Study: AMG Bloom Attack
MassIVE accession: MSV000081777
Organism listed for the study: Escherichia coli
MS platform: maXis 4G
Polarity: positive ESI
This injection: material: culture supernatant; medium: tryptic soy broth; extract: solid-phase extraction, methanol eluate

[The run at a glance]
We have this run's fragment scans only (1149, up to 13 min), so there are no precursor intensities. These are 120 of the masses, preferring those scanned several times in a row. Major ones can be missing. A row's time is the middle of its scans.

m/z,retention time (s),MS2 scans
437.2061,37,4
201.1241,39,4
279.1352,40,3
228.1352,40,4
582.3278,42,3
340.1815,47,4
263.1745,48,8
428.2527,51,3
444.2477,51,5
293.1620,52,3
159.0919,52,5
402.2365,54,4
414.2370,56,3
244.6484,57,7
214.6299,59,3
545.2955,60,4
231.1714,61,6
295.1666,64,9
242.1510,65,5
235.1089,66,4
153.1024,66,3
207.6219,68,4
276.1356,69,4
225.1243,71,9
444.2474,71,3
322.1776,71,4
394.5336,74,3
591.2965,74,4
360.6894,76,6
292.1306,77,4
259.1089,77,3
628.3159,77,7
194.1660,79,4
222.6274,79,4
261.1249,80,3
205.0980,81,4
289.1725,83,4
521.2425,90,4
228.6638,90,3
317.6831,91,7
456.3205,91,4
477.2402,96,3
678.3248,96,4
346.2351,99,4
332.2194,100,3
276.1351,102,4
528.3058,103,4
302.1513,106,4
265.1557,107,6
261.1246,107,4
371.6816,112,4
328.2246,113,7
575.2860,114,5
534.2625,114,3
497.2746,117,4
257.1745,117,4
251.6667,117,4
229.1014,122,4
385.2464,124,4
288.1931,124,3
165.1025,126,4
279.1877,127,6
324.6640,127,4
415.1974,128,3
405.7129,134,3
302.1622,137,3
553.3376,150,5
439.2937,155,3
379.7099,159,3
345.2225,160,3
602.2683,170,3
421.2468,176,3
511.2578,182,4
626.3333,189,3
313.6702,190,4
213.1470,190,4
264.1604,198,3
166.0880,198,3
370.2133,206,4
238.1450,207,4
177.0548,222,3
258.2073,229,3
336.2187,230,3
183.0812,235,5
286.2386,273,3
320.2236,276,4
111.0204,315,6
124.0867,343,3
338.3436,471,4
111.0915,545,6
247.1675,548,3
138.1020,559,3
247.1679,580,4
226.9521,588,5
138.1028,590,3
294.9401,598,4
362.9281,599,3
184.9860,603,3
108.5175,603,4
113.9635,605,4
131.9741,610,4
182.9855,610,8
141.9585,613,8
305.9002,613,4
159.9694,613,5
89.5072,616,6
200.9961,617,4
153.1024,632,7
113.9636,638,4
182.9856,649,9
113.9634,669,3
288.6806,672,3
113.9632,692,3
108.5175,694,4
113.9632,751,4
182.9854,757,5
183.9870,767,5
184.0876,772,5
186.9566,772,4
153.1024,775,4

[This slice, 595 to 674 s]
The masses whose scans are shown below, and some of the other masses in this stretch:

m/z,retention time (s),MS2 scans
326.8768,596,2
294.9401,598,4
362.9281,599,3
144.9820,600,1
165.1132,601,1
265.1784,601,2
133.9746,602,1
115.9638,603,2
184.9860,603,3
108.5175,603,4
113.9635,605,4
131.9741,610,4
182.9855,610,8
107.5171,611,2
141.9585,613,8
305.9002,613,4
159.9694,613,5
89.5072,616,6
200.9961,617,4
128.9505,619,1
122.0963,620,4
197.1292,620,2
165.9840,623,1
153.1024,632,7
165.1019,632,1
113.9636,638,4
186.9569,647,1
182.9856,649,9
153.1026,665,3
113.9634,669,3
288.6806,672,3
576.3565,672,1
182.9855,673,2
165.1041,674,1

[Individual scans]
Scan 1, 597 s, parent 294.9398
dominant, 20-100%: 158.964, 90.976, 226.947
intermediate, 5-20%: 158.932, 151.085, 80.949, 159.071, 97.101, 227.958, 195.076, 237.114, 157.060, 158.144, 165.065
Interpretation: Likely salt cluster ion.

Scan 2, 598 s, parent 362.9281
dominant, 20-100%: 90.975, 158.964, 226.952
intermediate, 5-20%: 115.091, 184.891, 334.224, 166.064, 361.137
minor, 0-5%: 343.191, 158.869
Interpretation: Likely salt cluster ion.

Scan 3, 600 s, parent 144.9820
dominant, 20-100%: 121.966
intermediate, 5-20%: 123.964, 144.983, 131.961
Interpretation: Likely inorganic or metal-containing ion.

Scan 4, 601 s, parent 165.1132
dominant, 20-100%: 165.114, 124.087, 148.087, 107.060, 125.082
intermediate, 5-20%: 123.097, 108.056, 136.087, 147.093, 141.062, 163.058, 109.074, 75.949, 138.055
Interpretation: The ion is C8H13N4+.
Assigned peaks:
m/z 165.114 C8H13N4+ precursor
m/z 148.087 C8H10N3+ (NH3 lost)
m/z 136.087 C7H10N3+ (CH3N lost)
m/z 125.082 C5H9N4+ (C3H4 lost)
m/z 124.087 C6H10N3+ (C2H3N lost)
m/z 108.056 C5H6N3+ (C3H7N lost)
m/z 107.060 C6H7N2+ (C2H6N2 lost)

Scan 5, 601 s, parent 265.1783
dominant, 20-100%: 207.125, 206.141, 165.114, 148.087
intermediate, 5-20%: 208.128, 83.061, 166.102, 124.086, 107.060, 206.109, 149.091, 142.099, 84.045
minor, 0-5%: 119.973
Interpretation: No confident formula. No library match.

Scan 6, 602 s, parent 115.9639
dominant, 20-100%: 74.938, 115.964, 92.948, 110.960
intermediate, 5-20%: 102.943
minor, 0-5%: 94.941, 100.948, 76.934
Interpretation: Likely inorganic or metal-containing ion.

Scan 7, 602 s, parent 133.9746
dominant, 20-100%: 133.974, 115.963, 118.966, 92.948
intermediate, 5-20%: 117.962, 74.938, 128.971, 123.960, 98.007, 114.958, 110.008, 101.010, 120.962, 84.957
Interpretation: Likely inorganic or metal-containing ion. This scan alone may not settle the call.

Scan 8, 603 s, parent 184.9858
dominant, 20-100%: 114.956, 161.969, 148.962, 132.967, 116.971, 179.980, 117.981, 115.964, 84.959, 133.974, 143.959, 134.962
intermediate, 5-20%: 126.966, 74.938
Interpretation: Likely inorganic or metal-containing ion.

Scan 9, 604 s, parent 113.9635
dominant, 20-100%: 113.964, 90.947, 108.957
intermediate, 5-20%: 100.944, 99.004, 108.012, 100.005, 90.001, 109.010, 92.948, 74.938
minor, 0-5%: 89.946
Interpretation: Likely inorganic or metal-containing ion.

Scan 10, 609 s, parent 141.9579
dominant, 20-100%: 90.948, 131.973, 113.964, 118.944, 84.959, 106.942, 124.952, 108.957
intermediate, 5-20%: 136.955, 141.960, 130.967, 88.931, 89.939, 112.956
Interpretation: Likely inorganic or metal-containing ion.

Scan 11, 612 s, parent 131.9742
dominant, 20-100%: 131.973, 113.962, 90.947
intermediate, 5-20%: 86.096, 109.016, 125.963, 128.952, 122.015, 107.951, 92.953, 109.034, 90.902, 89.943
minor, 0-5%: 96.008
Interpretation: Likely inorganic or metal-containing ion.

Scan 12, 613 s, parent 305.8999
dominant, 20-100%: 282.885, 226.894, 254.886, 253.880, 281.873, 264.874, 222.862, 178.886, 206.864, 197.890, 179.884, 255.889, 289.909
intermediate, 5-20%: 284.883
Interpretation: Likely inorganic or metal-containing ion. This scan alone may not settle the call.

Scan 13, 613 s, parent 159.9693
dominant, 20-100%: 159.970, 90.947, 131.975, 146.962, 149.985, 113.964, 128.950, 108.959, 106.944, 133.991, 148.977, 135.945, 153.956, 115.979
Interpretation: Likely inorganic or metal-containing ion.

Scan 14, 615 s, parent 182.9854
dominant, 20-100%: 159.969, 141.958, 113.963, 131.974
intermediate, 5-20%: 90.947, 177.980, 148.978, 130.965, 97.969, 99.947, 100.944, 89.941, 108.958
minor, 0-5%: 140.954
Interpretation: Likely inorganic or metal-containing ion.

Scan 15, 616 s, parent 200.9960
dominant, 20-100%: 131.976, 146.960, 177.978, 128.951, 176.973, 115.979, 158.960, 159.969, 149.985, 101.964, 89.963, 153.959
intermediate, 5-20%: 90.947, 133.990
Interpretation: Likely inorganic or metal-containing ion.

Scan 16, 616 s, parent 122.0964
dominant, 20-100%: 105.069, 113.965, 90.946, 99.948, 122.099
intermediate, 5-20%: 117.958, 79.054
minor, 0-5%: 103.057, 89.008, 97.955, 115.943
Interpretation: The ion is C8H12N+. This scan alone may not settle the call.

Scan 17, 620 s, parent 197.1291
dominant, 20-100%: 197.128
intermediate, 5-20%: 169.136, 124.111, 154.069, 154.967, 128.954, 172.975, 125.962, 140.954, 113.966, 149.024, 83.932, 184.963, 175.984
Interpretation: Tentative composition C10H17N2O2+. This scan alone may not settle the call.

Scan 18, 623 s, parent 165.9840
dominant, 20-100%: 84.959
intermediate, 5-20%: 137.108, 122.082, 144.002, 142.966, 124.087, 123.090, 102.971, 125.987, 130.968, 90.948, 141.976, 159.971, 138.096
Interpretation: No confident formula. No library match.

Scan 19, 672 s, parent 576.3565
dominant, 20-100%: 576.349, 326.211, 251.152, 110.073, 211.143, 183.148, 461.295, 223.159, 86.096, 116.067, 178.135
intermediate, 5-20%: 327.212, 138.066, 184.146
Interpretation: Ion C28H46N7O6+, likely [M+H]+ of C28H45N7O6; structure open.
Assigned peaks:
m/z 576.349 C28H46N7O6+ precursor
m/z 211.143 C11H19N2O2+
m/z 183.148 C10H19N2O+
m/z 138.066 C6H8N3O+
m/z 86.096 C5H12N+

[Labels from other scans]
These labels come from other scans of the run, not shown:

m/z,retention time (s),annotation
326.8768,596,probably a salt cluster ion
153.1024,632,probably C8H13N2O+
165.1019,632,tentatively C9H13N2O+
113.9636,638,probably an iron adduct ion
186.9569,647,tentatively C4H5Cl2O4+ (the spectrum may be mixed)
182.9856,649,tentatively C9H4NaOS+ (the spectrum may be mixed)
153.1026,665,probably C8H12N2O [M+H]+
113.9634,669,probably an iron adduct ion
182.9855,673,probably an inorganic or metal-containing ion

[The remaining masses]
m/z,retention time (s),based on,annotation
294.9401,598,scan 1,probably a salt cluster ion
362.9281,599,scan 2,probably a salt cluster ion
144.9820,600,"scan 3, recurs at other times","probably an inorganic or metal-containing ion (perhaps background, or a peak's tail)"
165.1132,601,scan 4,C8H13N4+
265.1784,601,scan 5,no label
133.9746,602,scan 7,probably an inorganic or metal-containing ion
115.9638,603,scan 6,probably an inorganic or metal-containing ion
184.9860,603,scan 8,probably an inorganic or metal-containing ion
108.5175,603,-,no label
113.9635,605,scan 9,probably an inorganic or metal-containing ion
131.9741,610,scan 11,probably an inorganic or metal-containing ion
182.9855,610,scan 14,probably an inorganic or metal-containing ion
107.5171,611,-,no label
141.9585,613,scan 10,probably an inorganic or metal-containing ion
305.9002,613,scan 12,probably an inorganic or metal-containing ion
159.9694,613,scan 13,probably an inorganic or metal-containing ion
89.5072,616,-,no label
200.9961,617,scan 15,probably an inorganic or metal-containing ion
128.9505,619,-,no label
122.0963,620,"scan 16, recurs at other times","probably C8H12N+ (perhaps background, or a peak's tail)"
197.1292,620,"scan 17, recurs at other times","tentatively C10H17N2O2+ (perhaps background, or a peak's tail)"
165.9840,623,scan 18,no label
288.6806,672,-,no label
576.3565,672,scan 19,probably C28H45N7O6 [M+H]+
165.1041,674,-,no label